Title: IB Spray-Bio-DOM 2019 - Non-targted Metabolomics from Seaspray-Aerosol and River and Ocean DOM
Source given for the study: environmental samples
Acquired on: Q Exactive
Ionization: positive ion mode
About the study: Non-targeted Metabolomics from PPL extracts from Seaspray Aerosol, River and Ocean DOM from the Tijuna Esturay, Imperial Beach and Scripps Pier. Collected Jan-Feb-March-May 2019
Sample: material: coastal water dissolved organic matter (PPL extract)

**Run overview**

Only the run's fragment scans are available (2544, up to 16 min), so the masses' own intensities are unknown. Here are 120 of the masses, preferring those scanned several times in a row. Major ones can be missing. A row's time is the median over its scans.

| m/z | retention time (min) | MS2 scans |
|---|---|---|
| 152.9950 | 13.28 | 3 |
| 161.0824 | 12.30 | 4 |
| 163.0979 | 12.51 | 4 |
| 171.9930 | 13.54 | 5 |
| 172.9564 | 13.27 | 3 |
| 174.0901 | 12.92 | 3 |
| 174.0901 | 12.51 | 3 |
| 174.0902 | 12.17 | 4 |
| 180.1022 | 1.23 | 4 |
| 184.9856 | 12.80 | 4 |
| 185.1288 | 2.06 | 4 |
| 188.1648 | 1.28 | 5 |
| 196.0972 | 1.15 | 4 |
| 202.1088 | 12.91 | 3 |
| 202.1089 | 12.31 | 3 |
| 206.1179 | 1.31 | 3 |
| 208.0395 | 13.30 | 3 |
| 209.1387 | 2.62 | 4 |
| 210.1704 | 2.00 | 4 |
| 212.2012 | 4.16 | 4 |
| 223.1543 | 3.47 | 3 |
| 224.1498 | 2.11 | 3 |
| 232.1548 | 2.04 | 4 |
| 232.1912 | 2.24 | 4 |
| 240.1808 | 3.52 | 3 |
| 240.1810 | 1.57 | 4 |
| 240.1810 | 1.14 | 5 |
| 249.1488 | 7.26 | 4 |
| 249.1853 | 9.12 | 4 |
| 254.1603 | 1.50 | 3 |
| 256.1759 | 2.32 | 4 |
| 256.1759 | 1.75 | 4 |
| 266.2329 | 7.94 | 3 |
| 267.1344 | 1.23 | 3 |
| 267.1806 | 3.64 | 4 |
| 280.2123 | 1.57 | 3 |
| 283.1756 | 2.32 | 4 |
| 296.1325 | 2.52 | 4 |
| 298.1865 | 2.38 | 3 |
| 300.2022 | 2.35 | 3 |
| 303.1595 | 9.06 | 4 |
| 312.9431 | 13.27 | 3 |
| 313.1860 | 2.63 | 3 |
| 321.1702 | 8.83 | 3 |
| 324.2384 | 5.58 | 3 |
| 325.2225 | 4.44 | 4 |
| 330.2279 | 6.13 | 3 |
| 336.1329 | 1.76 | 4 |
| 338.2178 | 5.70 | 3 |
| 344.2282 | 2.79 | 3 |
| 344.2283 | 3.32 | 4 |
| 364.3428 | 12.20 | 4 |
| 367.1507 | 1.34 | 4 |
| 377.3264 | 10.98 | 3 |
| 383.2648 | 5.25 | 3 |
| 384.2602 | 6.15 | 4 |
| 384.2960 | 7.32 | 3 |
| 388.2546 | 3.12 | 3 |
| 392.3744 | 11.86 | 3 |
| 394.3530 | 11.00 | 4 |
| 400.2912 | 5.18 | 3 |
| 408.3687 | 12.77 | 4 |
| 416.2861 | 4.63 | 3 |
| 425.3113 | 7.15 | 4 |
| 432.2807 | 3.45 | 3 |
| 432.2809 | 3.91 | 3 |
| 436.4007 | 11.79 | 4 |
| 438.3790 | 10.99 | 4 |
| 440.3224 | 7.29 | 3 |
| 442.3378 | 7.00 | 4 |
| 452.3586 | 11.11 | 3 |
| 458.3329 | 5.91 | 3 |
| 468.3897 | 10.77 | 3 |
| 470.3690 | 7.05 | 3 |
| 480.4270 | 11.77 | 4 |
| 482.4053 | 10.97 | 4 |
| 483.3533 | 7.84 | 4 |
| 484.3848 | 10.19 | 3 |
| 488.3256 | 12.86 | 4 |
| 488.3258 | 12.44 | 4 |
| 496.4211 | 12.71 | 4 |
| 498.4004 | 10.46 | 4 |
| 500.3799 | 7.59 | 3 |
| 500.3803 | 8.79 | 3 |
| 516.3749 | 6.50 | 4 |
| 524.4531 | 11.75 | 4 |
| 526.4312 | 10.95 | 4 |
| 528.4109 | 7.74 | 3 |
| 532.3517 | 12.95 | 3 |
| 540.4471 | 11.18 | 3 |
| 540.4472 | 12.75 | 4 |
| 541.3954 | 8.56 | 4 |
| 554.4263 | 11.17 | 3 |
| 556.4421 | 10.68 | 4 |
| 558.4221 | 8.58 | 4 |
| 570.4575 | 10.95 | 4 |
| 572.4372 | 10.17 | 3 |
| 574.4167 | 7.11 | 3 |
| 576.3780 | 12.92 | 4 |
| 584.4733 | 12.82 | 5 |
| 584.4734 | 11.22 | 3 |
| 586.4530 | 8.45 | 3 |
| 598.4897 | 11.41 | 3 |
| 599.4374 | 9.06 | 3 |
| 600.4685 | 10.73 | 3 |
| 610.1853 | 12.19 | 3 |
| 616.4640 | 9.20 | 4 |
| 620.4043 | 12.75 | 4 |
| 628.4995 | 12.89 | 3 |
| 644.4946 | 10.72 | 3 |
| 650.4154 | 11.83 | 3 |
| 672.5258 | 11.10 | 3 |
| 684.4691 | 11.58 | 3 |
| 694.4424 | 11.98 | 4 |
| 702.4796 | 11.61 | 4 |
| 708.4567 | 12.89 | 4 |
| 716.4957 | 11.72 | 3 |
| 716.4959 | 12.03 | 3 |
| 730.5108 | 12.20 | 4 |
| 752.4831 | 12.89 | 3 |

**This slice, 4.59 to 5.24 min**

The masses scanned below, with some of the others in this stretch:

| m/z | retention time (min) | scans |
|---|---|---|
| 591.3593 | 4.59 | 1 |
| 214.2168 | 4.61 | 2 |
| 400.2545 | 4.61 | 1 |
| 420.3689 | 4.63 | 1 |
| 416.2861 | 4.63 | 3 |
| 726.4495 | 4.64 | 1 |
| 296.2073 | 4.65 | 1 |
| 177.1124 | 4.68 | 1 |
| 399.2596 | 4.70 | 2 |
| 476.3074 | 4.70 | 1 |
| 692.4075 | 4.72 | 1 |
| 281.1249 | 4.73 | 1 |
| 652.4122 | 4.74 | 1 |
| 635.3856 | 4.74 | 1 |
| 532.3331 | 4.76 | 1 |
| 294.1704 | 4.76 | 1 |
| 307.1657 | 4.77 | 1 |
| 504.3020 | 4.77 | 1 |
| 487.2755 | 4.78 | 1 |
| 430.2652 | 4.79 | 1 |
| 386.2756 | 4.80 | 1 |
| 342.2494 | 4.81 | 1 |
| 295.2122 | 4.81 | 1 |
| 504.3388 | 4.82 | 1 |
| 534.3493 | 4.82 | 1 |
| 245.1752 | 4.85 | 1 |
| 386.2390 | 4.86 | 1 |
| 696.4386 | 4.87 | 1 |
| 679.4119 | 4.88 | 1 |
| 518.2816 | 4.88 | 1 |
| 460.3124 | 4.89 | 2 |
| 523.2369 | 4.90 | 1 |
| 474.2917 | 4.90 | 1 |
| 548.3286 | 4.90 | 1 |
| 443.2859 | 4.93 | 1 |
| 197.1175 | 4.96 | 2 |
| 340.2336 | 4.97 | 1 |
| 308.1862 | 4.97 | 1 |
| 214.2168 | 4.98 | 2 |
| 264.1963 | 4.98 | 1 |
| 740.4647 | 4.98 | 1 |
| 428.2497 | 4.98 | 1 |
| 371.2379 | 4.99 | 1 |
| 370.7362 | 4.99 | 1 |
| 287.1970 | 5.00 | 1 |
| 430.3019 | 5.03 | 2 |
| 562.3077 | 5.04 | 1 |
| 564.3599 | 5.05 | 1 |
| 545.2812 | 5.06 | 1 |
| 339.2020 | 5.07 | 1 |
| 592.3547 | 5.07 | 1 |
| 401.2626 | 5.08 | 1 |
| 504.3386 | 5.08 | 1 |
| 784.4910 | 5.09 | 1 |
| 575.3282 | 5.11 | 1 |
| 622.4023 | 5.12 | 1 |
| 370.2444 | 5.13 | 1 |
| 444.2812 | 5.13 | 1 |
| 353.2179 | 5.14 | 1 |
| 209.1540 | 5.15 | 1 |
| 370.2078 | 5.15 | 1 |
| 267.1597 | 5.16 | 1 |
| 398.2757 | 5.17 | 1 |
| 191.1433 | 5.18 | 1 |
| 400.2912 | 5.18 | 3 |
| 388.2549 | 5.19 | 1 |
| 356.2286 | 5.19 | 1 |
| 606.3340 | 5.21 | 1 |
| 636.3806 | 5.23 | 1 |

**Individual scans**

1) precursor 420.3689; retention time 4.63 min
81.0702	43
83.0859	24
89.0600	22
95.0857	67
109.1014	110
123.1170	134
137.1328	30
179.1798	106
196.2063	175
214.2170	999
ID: Tentative composition C23H50NO5+.
Fragment ions:
- 214.2170: C13H28NO+
- 196.2063: C13H26N+
- 179.1798: C13H23+
- 123.1170: C9H15+
- 109.1014: C8H13+
- 95.0857: C7H11+
- 81.0702: C6H9+

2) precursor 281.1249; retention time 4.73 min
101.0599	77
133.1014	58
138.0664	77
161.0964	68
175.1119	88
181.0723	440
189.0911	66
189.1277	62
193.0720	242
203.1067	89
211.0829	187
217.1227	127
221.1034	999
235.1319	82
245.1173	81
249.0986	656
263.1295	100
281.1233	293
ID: Ion C12H17N4O4+, likely [M+H]+ of C12H16N4O4; structure open.
Fragment ions:
- 281.1233: C12H17N4O4+ (precursor)
- 249.0986: C11H13N4O3+ (loss of CH4O)
- 221.1034: C10H13N4O2+ (loss of C2H4O2)
- 211.0829: C8H11N4O3+ (loss of C4H6O)
- 193.0720: C8H9N4O2+ (loss of C4H8O2)
- 181.0723: C7H9N4O2+
- 138.0664: C6H8N3O+
- 101.0599: C5H9O2+
Chance of each structure for C12H16N4O4 [M+H]+:
- methyl 4-(3,7-dimethyl-2,6-dioxopurin-1-yl)butanoate, COC(=O)CCCn1c(=O)c2c(ncn2C)n(C)c1=O (in silico), p=22%
- none of these, p=78%

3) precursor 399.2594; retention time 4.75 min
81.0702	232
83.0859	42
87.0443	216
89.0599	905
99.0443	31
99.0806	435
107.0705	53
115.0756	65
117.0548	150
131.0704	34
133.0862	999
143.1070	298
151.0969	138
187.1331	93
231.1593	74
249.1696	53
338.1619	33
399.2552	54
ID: Ion C18H39O9+, likely [M+H]+ of C18H38O9; structure open.
Fragment ions:
- 399.2552: C18H39O9+ (precursor)
- 249.1696: C12H25O5+
- 187.1331: C10H19O3+
- 151.0969: C6H15O4+
- 143.1070: C8H15O2+
- 117.0548: C5H9O3+
- 115.0756: C6H11O2+
- 107.0705: C4H11O3+
- 99.0806: C6H11O+
- 89.0599: C4H9O2+
- 87.0443: C4H7O2+
- 83.0859: C6H11+
- 81.0702: C6H9+
Chance of each structure for C18H38O9 [M+H]+:
- CCC(CO)(COCCOCCOCCO)COCCOCCOCCO (in silico), p=8%
- CCC(COCCOCCO)(COCCOCCO)COCCOCCO, p=5%
- none of these, p=87%

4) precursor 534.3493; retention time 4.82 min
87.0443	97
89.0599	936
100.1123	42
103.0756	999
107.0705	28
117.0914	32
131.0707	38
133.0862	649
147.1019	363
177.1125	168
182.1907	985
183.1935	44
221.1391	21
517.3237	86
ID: Ion formula C23H52NO12+; adduct and structure open. Class: Organooxygen compounds.
Fragment ions:
- 517.3237: C23H49O12+ (loss of NH3)
- 182.1907: C12H24N+
- 177.1125: C8H17O4+
- 147.1019: C7H15O3+
- 103.0756: C5H11O2+
- 89.0599: C4H9O2+
- 87.0443: C4H7O2+

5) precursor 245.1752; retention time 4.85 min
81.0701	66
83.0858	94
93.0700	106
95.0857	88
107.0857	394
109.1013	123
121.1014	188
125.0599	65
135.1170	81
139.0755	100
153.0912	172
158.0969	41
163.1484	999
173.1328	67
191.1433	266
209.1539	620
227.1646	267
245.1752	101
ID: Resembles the [M+H]+ spectrum of 3-hydroxylauric acid (CCCCCCCCCC(O)CC(=O)O, m/z 217.1798); the precursor differs by +CO. Formula C13H24O4, [M+H]+. The formula is firmer than the structure.
Fragment ions:
- 245.1752: C13H25O4+ (precursor)
- 227.1646: C13H23O3+ (loss of H2O)
- 209.1539: C13H21O2+ (loss of 2 H2O)
- 191.1433: C13H19O+ (loss of 3 H2O)
- 163.1484: C12H19+
- 135.1170: C10H15+
- 125.0599: C7H9O2+
- 121.1014: C9H13+
- 109.1013: C8H13+
- 107.0857: C8H11+
- 95.0857: C7H11+
- 93.0700: C7H9+
- 83.0858: C6H11+
- 81.0701: C6H9+

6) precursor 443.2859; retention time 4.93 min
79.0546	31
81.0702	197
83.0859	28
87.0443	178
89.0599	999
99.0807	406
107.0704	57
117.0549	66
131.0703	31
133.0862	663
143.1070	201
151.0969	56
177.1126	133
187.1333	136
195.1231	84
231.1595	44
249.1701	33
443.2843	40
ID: Ion C20H43O10+, likely [M+H]+ of C20H42O10; structure open. Class: Organooxygen compounds.
Fragment ions:
- 443.2843: C20H43O10+ (precursor)
- 231.1595: C12H23O4+
- 195.1231: C8H19O5+
- 187.1333: C10H19O3+
- 177.1126: C8H17O4+
- 151.0969: C6H15O4+
- 143.1070: C8H15O2+
- 117.0549: C5H9O3+
- 107.0704: C4H11O3+
- 99.0807: C6H11O+
- 89.0599: C4H9O2+
- 87.0443: C4H7O2+
- 81.0702: C6H9+
Chance of each structure for C20H42O10 [M+H]+:
- CCC(CO)(COCCOCCOCCO)COCCOCCOCCOCCO (in silico), p=8%
- CCC(COCCOCCO)(COCCOCCO)COCCOCCOCCO, p=7%
- CCC(O)COCCOCCOCCOCCOCCOCCOCCOCCO, p=4%
- OCCOCCOCCOCCOCCCCC(O)COCCOCCOCCO (in silico), p=3%
- none of these, p=78%

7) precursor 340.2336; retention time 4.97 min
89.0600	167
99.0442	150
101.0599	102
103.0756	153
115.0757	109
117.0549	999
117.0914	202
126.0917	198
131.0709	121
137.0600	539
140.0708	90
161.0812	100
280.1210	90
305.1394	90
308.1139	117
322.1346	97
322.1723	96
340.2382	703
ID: By mass alone: 140.0708 C7H10NO2+, 137.0600 C8H9O2+, 131.0709 C6H11O3+, 126.0917 C7H12NO+, 117.0914 C6H13O2+, 117.0549 C5H9O3+, 115.0757 C6H11O2+, 103.0756 C5H11O2+, 101.0599 C5H9O2+, 99.0442 C5H7O2+, 89.0600 C4H9O2+. Often a marker: 89.0600 (polyethylene glycol unit); isomers are possible. Ranked ion formulas (unconfirmed): C15H34NO7+, score 0.34. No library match.

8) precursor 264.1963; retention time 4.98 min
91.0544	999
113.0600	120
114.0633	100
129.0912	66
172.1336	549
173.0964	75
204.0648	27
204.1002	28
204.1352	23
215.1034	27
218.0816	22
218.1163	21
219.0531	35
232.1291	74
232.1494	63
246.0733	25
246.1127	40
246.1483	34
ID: By mass alone: 172.1336 C9H18NO2+, 129.0912 C7H13O2+, 113.0600 C6H9O2+, 91.0544 C7H7+. Often a marker: 91.0544 (benzyl or tropylium); isomers are possible. Ranked ion formulas (unconfirmed): C16H26NO2+, score 0.38. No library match.

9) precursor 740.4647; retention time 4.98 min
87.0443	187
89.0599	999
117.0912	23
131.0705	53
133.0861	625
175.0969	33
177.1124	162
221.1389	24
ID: [M+NH4]+ of C32H66O17, probably HO-PEG16-OH, OCCOCCOCCOCCOCCOCCOCCOCCOCCOCCOCCOCCOCCOCCOCCOCCO.
Fragment ions:
- 177.1124: C8H17O4+ (piece *CCOCCOCCOCCO)
- 131.0705: C6H11O3+
- 89.0599: C4H9O2+ (piece *CCOCCO)
- 87.0443: C4H7O2+
Chance of each structure for C32H66O17 [M+NH4]+:
- HO-PEG16-OH, OCCOCCOCCOCCOCCOCCOCCOCCOCCOCCOCCOCCOCCOCCOCCOCCO, p=84%
- none of these, p=16%

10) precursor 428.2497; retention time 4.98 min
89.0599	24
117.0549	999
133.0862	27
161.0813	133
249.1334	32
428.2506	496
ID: [M+NH4]+ of C18H34O10; best candidate, uncertain: CCOC(=O)CCOCCOCCOCCOCCOCCOCC(=O)OC.
Fragment ions:
- 428.2506: C18H38NO10+ (precursor)
- 161.0813: C7H13O4+
- 117.0549: C5H9O3+
Chance of each structure for C18H34O10 [M+NH4]+:
- CCOC(=O)CCOCCOCCOCCOCCOCCOCC(=O)OC, p=50%
- none of these, p=50%

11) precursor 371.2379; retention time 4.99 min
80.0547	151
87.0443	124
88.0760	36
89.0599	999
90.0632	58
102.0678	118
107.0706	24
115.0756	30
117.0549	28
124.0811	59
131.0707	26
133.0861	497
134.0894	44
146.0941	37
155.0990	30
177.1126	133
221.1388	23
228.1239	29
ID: By mass alone: 89.0599 C4H9O2+, 87.0443 C4H7O2+. Often a marker: 89.0599 (polyethylene glycol unit); isomers are possible. Formula: undetermined. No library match.

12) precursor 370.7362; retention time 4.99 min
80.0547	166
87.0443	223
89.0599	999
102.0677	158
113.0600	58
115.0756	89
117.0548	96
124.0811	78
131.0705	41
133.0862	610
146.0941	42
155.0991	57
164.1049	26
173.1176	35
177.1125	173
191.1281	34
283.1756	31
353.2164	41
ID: By mass alone: 117.0548 C5H9O3+, 115.0756 C6H11O2+, 113.0600 C6H9O2+, 89.0599 C4H9O2+, 87.0443 C4H7O2+. Often a marker: 89.0599 (polyethylene glycol unit); isomers are possible. Formula: undetermined. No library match.

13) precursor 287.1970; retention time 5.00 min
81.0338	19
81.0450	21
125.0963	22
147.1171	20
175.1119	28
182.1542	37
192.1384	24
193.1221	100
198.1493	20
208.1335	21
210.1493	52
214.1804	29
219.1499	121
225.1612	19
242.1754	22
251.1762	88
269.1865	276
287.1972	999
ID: Tentative composition C14H27N2O4+.
Fragment ions:
- 287.1972: C14H27N2O4+ (precursor)
- 269.1865: C14H25N2O3+ (loss of H2O)
- 251.1762: C14H23N2O2+ (loss of 2 H2O)
- 242.1754: C13H24NO3+ (loss of CH3NO)
- 219.1499: C13H19N2O+
- 214.1804: C12H24NO2+ (loss of C2H3NO2)
- 210.1493: C12H20NO2+ (loss of C2H7NO2)
- 208.1335: C12H18NO2+
- 198.1493: C11H20NO2+ (loss of C3H7NO2)
- 193.1221: C12H17O2+
- 192.1384: C12H18NO+
- 182.1542: C11H20NO+
- 175.1119: C12H15O+
- 147.1171: C11H15+
- 125.0963: C8H13O+
- 81.0450: C4H5N2+
- 81.0338: C5H5O+

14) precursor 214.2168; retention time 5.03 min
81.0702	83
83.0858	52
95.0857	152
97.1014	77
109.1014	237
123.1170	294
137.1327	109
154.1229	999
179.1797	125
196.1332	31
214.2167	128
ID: Ion formula C13H28NO+; adduct and structure open. Much of the strong signal is not assigned to this ion.

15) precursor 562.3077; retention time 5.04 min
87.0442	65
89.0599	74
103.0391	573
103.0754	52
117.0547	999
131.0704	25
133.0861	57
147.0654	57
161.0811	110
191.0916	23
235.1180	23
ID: [M+NH4]+ of C23H44O14; best candidate, uncertain: COC(=O)COCCOCCOCCOCCOCCOCCOCCOCCOCCOCC(=O)O.
Fragment ions:
- 161.0811: C7H13O4+
- 147.0654: C6H11O4+
- 117.0547: C5H9O3+
- 103.0754: C5H11O2+
- 103.0391: C4H7O3+
- 89.0599: C4H9O2+
- 87.0442: C4H7O2+
Chance of each structure for C23H44O14 [M+NH4]+:
- COC(=O)COCCOCCOCCOCCOCCOCCOCCOCCOCCOCC(=O)O, p=63%
- none of these, p=37%

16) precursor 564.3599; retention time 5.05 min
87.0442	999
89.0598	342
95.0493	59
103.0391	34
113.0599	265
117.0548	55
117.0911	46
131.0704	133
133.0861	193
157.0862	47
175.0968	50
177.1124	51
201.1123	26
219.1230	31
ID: [M+NH4]+ of C24H50O13, probably dodecaethylene glycol, OCCOCCOCCOCCOCCOCCOCCOCCOCCOCCOCCOCCO.
Fragment ions:
- 177.1124: C8H17O4+ (piece *CCOCCOCCOCCO)
- 175.0968: C8H15O4+
- 157.0862: C8H13O3+
- 131.0704: C6H11O3+
- 117.0911: C6H13O2+
- 117.0548: C5H9O3+
- 113.0599: C6H9O2+
- 95.0493: C6H7O+
- 89.0598: C4H9O2+ (piece *CCOCCO)
- 87.0442: C4H7O2+
Chance of each structure for C24H50O13 [M+NH4]+:
- dodecaethylene glycol, OCCOCCOCCOCCOCCOCCOCCOCCOCCOCCOCCOCCO, p=86%
- none of these, p=14%

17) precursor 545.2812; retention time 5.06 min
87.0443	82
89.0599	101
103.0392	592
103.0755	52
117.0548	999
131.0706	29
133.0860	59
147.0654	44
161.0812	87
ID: Elutes with scan 15, and the two masses fit one molecule, C23H44O14, as [M+NH4]+ there and [M+H]+ here. [M+H]+ of C23H44O14; best candidate, uncertain: COC(=O)COCCOCCOCCOCCOCCOCCOCCOCCOCCOCC(=O)O.
Fragment ions:
- 161.0812: C7H13O4+
- 147.0654: C6H11O4+
- 117.0548: C5H9O3+
- 103.0755: C5H11O2+
- 103.0392: C4H7O3+
- 89.0599: C4H9O2+
- 87.0443: C4H7O2+
Chance of each structure for C23H44O14 [M+H]+:
- COC(=O)COCCOCCOCCOCCOCCOCCOCCOCCOCCOCC(=O)O, p=64%
- none of these, p=36%

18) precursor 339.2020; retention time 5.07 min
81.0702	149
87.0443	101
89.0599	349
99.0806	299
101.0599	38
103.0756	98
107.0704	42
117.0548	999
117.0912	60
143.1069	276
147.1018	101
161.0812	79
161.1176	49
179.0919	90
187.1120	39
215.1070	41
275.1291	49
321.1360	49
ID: Ion C15H31O8+, likely [M+H]+ of C15H30O8; structure open.
Fragment ions:
- 179.0919: C7H15O5+
- 161.1176: C8H17O3+
- 161.0812: C7H13O4+
- 147.1018: C7H15O3+
- 143.1069: C8H15O2+
- 117.0912: C6H13O2+
- 117.0548: C5H9O3+
- 107.0704: C4H11O3+
- 103.0756: C5H11O2+
- 99.0806: C6H11O+
- 89.0599: C4H9O2+
- 87.0443: C4H7O2+
- 81.0702: C6H9+

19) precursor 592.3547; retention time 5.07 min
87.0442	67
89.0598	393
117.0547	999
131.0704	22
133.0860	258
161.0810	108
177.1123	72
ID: [M+NH4]+ of C25H50O14, probably COC(=O)COCCOCCOCCOCCOCCOCCOCCOCCOCCOCCOCCO. Class: Carboxylic acids and derivatives.
Fragment ions:
- 177.1123: C8H17O4+ (piece *CCOCCOCCOCCO)
- 161.0810: C7H13O4+
- 117.0547: C5H9O3+
- 89.0598: C4H9O2+ (piece *CCOCCO)
- 87.0442: C4H7O2+
Chance of each structure for C25H50O14 [M+NH4]+:
- COC(=O)COCCOCCOCCOCCOCCOCCOCCOCCOCCOCCOCCO, p=74%
- none of these, p=26%

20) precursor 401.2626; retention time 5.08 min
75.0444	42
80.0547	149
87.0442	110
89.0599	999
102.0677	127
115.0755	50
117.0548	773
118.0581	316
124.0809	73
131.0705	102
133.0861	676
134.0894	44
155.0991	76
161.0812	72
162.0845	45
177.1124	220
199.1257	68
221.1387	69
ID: By mass alone: 161.0812 C7H13O4+, 131.0705 C6H11O3+, 117.0548 C5H9O3+, 115.0755 C6H11O2+, 89.0599 C4H9O2+, 87.0442 C4H7O2+. Often a marker: 89.0599 (polyethylene glycol unit); isomers are possible. Formula: undetermined. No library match.

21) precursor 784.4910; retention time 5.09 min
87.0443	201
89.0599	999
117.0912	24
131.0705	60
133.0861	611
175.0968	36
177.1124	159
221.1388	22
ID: [M+NH4]+ of C34H70O18, probably HO-PEG17-OH, OCCOCCOCCOCCOCCOCCOCCOCCOCCOCCOCCOCCOCCOCCOCCOCCOCCO. Class: Organooxygen compounds.
Fragment ions:
- 177.1124: C8H17O4+ (piece *CCOCCOCCOCCO)
- 131.0705: C6H11O3+
- 89.0599: C4H9O2+ (piece *CCOCCO)
- 87.0443: C4H7O2+
Chance of each structure for C34H70O18 [M+NH4]+:
- HO-PEG17-OH, OCCOCCOCCOCCOCCOCCOCCOCCOCCOCCOCCOCCOCCOCCOCCOCCOCCO, p=87%
- none of these, p=13%

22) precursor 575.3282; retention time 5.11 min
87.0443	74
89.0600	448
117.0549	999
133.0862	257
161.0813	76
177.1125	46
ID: Appears at about the same time as scan 19, and the two masses fit one molecule, C25H50O14, as [M+NH4]+ there and [M+H]+ here. [M+H]+ of C25H50O14; best candidate, uncertain: COC(=O)COCCOCCOCCOCCOCCOCCOCCOCCOCCOCCOCCO. Class: Carboxylic acids and derivatives.
Fragment ions:
- 177.1125: C8H17O4+
- 161.0813: C7H13O4+
- 117.0549: C5H9O3+
- 89.0600: C4H9O2+
- 87.0443: C4H7O2+
Chance of each structure for C25H50O14 [M+H]+:
- COC(=O)COCCOCCOCCOCCOCCOCCOCCOCCOCCOCCOCCO, p=68%
- none of these, p=32%

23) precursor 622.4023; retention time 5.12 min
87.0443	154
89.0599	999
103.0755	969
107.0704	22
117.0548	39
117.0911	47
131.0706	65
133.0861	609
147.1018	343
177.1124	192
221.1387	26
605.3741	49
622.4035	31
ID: [M+NH4]+ of C27H56O14; best candidate, uncertain: COCCOCCOCCOCCOCCOCCOCCOCCOCCOCCOCCOCCOCCO. Class: Organooxygen compounds.
Fragment ions:
- 622.4035: C27H60NO14+ (precursor)
- 605.3741: C27H57O14+ (loss of NH3)
- 177.1124: C8H17O4+
- 147.1018: C7H15O3+
- 131.0706: C6H11O3+
- 117.0911: C6H13O2+
- 103.0755: C5H11O2+
- 89.0599: C4H9O2+
- 87.0443: C4H7O2+
Chance of each structure for C27H56O14 [M+NH4]+:
- COCCOCCOCCOCCOCCOCCOCCOCCOCCOCCOCCOCCOCCO, p=65%
- none of these, p=35%

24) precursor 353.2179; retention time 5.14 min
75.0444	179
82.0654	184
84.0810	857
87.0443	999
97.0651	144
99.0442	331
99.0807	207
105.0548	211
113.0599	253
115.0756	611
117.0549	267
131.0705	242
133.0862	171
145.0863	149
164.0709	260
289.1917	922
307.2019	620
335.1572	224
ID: By mass alone: 145.0863 C7H13O3+, 131.0705 C6H11O3+, 117.0549 C5H9O3+, 115.0756 C6H11O2+, 113.0599 C6H9O2+, 105.0548 C4H9O3+, 99.0807 C6H11O+, 99.0442 C5H7O2+, 97.0651 C6H9O+, 87.0443 C4H7O2+, 84.0810 C5H10N+, 82.0654 C5H8N+, 75.0444 C3H7O2+. Often a marker: 84.0810 (lysine or pipecolate immonium); isomers are possible. Formula: undetermined. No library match.

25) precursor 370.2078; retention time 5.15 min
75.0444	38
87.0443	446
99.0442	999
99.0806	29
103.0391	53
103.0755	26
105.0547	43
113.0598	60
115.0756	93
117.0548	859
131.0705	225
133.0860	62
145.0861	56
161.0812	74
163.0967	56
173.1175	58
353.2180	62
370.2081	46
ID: Tentatively COC(=O)CCOCCOCCOCCOCCOCCC(=O)O or a related isomer (C15H28O9, [M+NH4]+).
Fragment ions:
- 370.2081: C15H32NO9+ (precursor)
- 173.1175: C9H17O3+
- 163.0967: C7H15O4+
- 161.0812: C7H13O4+
- 145.0861: C7H13O3+
- 131.0705: C6H11O3+
- 117.0548: C5H9O3+
- 115.0756: C6H11O2+
- 113.0598: C6H9O2+
- 105.0547: C4H9O3+
- 103.0391: C4H7O3+
- 99.0442: C5H7O2+
- 87.0443: C4H7O2+
Chance of each structure for C15H28O9 [M+NH4]+:
- COC(=O)CCOCCOCCOCCOCCOCCC(=O)O, p=36%
- COC(=O)CCOCCOCCOCCOCCOCC(=O)OC, p=16%
- none of these, p=48%

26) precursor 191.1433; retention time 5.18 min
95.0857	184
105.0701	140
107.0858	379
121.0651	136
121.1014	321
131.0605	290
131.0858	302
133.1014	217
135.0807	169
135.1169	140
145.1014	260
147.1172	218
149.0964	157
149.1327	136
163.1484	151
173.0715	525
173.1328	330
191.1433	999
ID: Ion formula C13H19O+; adduct and structure open.
Fragment ions:
- 191.1433: C13H19O+ (precursor)
- 173.1328: C13H17+ (loss of H2O)
- 163.1484: C12H19+ (loss of CO)
- 149.1327: C11H17+ (loss of C2H2O)
- 149.0964: C10H13O+ (loss of C3H6)
- 147.1172: C11H15+ (loss of C2H4O)
- 145.1014: C11H13+ (loss of C2H6O)
- 135.1169: C10H15+ (loss of C3H4O)
- 135.0807: C9H11O+ (loss of C4H8)
- 131.0858: C10H11+ (loss of C3H8O)
- 121.1014: C9H13+ (loss of C4H6O)
- 121.0651: C8H9O+ (loss of C5H10)
- 107.0858: C8H11+ (loss of C5H8O)
- 105.0701: C8H9+ (loss of C5H10O)
- 95.0857: C7H11+ (loss of C6H8O)

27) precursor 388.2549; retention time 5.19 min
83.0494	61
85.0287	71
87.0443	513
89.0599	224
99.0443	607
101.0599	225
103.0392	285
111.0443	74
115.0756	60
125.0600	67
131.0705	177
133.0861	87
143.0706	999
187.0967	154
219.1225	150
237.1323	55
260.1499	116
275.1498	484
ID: Tentative composition C16H38NO9+.
Fragment ions:
- 275.1498: C13H23O6+
- 187.0967: C9H15O4+
- 143.0706: C7H11O3+
- 131.0705: C6H11O3+
- 125.0600: C7H9O2+
- 115.0756: C6H11O2+
- 111.0443: C6H7O2+
- 103.0392: C4H7O3+
- 101.0599: C5H9O2+
- 99.0443: C5H7O2+
- 89.0599: C4H9O2+
- 87.0443: C4H7O2+
- 85.0287: C4H5O2+
- 83.0494: C5H7O+

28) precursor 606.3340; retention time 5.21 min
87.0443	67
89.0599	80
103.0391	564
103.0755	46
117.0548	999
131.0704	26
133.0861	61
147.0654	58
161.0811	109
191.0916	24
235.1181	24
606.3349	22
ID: [M+NH4]+ of C25H48O15, probably COC(=O)COCCOCCOCCOCCOCCOCCOCCOCCOCCOCCOCC(=O)O.
Fragment ions:
- 606.3349: C25H52NO15+ (precursor)
- 161.0811: C7H13O4+ (piece *CCOCCOCC(=O)OC)
- 147.0654: C6H11O4+
- 117.0548: C5H9O3+ (piece *CCOCC(=O)OC)
- 103.0755: C5H11O2+
- 103.0391: C4H7O3+
- 89.0599: C4H9O2+
- 87.0443: C4H7O2+
Chance of each structure for C25H48O15 [M+NH4]+:
- COC(=O)COCCOCCOCCOCCOCCOCCOCCOCCOCCOCCOCC(=O)O, p=71%
- none of these, p=29%

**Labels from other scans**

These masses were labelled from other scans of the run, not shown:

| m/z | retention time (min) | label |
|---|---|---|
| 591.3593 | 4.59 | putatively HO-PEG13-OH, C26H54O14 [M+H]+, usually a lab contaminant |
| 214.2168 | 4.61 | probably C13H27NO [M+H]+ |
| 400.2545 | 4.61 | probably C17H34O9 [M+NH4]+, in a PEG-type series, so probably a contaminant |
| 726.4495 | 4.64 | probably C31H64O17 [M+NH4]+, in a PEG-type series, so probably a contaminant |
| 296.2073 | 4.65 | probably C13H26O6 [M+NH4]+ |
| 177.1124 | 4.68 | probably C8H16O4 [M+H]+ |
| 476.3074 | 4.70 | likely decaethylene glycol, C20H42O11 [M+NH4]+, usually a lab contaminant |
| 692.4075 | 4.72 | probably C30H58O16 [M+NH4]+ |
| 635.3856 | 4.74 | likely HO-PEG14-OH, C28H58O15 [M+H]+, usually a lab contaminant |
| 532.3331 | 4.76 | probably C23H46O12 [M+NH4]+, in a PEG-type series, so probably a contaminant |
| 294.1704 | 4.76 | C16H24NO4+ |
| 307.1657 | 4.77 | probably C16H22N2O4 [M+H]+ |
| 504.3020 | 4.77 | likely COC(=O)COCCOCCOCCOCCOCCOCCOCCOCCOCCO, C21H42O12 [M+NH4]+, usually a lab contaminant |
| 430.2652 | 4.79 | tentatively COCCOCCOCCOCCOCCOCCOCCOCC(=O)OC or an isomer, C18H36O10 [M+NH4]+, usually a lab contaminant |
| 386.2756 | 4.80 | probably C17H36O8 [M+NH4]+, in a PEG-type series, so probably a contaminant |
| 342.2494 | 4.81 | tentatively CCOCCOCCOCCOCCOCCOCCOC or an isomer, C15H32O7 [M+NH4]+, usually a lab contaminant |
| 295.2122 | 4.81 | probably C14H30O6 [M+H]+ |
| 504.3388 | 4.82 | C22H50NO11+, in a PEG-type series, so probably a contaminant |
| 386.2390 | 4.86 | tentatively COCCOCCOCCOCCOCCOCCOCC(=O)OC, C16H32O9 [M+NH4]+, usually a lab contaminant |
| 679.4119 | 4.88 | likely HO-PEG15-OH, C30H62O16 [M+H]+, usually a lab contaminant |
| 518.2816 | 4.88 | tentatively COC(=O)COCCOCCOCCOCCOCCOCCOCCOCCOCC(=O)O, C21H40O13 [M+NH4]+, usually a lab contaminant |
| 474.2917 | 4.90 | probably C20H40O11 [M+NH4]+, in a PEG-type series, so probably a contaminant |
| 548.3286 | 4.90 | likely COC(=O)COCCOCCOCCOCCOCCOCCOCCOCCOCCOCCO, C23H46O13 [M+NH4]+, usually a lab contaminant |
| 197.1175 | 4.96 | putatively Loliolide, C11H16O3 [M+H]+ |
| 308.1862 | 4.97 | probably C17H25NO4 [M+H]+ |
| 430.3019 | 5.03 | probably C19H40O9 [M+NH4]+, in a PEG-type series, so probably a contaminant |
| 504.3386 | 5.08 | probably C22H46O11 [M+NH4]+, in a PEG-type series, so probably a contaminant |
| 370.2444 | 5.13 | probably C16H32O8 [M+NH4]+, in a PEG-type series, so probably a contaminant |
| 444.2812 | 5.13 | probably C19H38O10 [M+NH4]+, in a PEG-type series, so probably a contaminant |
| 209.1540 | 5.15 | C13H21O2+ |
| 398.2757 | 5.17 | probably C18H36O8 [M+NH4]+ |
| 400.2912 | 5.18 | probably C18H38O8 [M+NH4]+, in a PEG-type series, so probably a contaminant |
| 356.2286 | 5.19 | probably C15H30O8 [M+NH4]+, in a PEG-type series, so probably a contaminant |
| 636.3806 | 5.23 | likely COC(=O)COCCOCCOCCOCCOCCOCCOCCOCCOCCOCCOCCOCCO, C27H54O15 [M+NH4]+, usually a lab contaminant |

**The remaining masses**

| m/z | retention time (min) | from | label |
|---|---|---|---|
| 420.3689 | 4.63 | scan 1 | tentatively C23H50NO5+ |
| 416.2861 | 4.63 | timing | probably [M+NH4]+ of the molecule that gives 399.2596 (C18H38O9), in a PEG-type series, so probably a contaminant |
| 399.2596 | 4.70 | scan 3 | probably C18H38O9 [M+H]+, in a PEG-type series, so probably a contaminant |
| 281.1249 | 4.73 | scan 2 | probably C12H16N4O4 [M+H]+ |
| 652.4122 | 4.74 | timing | probably [M+NH4]+ of the molecule that gives 635.3856 (likely HO-PEG14-OH), usually a lab contaminant |
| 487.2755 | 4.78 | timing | probably [M+H]+ of the molecule that gives 504.3020 (likely COC(=O)COCCOCCOCCOCCOCCOCCOCCOCCOCCO), usually a lab contaminant |
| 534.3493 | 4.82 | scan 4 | C23H52NO12+ |
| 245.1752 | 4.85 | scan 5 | probably C13H24O4 [M+H]+ |
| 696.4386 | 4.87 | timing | probably [M+NH4]+ of the molecule that gives 679.4119 (likely HO-PEG15-OH), usually a lab contaminant |
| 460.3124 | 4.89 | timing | probably [M+NH4]+ of the molecule that gives 443.2859 (C20H42O10), in a PEG-type series, so probably a contaminant |
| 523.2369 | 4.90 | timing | probably [M+Na]+ of the molecule that gives 518.2816 (tentatively COC(=O)COCCOCCOCCOCCOCCOCCOCCOCCOCC(=O)O), usually a lab contaminant |
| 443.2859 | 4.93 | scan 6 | probably C20H42O10 [M+H]+, in a PEG-type series, so probably a contaminant |
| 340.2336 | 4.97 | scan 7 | unknown |
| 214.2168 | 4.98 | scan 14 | probably C13H28NO+ (the spectrum may be mixed) |
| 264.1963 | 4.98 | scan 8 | unknown |
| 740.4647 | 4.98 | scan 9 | likely HO-PEG16-OH, C32H66O17 [M+NH4]+, usually a lab contaminant |
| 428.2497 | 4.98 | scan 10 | tentatively CCOC(=O)CCOCCOCCOCCOCCOCCOCC(=O)OC, C18H34O10 [M+NH4]+, usually a lab contaminant |
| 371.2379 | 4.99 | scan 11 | unknown |
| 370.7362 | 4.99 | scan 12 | unknown |
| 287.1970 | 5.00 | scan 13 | tentatively C14H27N2O4+ |
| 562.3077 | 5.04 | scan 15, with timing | probably [M+NH4]+ of the molecule that gives 545.2812 (tentatively COC(=O)COCCOCCOCCOCCOCCOCCOCCOCCOCCOCC(=O)O), usually a lab contaminant |
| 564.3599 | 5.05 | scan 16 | likely dodecaethylene glycol, C24H50O13 [M+NH4]+, usually a lab contaminant |
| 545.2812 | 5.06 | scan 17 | tentatively COC(=O)COCCOCCOCCOCCOCCOCCOCCOCCOCCOCC(=O)O, C23H44O14 [M+H]+, usually a lab contaminant |
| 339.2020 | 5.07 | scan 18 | probably C15H30O8 [M+H]+ |
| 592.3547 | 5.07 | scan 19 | likely COC(=O)COCCOCCOCCOCCOCCOCCOCCOCCOCCOCCOCCO, C25H50O14 [M+NH4]+, usually a lab contaminant |
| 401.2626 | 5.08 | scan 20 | unknown |
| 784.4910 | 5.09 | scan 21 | likely HO-PEG17-OH, C34H70O18 [M+NH4]+, usually a lab contaminant |
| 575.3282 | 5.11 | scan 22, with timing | probably [M+H]+ of the molecule that gives 592.3547 (likely COC(=O)COCCOCCOCCOCCOCCOCCOCCOCCOCCOCCOCCO), usually a lab contaminant |
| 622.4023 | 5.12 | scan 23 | tentatively COCCOCCOCCOCCOCCOCCOCCOCCOCCOCCOCCOCCOCCO, C27H56O14 [M+NH4]+, usually a lab contaminant |
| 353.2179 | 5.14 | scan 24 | unknown |
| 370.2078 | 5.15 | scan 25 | tentatively COC(=O)CCOCCOCCOCCOCCOCCC(=O)O or an isomer, C15H28O9 [M+NH4]+, usually a lab contaminant |
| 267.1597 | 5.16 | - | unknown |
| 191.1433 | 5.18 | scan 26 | C13H19O+ |
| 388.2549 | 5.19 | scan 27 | tentatively C16H38NO9+, in a PEG-type series, so probably a contaminant |
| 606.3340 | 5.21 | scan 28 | likely COC(=O)COCCOCCOCCOCCOCCOCCOCCOCCOCCOCCOCC(=O)O, C25H48O15 [M+NH4]+, usually a lab contaminant |

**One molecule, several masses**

- At 4.70 min, 2 masses probably come from one molecule, C18H38O9, in a PEG-type series, so probably a contaminant: 399.2596 [M+H]+ and 416.2861 [M+NH4]+.
- At 4.74 min, 2 masses probably come from one molecule, likely HO-PEG14-OH (C28H58O15), usually a lab contaminant: 635.3856 [M+H]+ and 652.4122 [M+NH4]+.
- At 4.77 min, 2 masses probably come from one molecule, likely COC(=O)COCCOCCOCCOCCOCCOCCOCCOCCOCCO (C21H42O12), usually a lab contaminant: 504.3020 [M+NH4]+ and 487.2755 [M+H]+.
- At 4.88 min, 2 masses probably come from one molecule, likely HO-PEG15-OH (C30H62O16), usually a lab contaminant: 679.4119 [M+H]+ and 696.4386 [M+NH4]+.
- At 4.88 min, 2 masses probably come from one molecule, tentatively COC(=O)COCCOCCOCCOCCOCCOCCOCCOCCOCC(=O)O (C21H40O13), usually a lab contaminant: 518.2816 [M+NH4]+ and 523.2369 [M+Na]+.
- At 4.93 min, 2 masses probably come from one molecule, C20H42O10, in a PEG-type series, so probably a contaminant: 443.2859 [M+H]+ and 460.3124 [M+NH4]+.
- At 5.06 min, 2 masses probably come from one molecule, tentatively COC(=O)COCCOCCOCCOCCOCCOCCOCCOCCOCCOCC(=O)O (C23H44O14), usually a lab contaminant: 545.2812 [M+H]+ and 562.3077 [M+NH4]+.
- At 5.07 min, 2 masses probably come from one molecule, likely COC(=O)COCCOCCOCCOCCOCCOCCOCCOCCOCCOCCOCCO (C25H50O14), usually a lab contaminant: 592.3547 [M+NH4]+ and 575.3282 [M+H]+.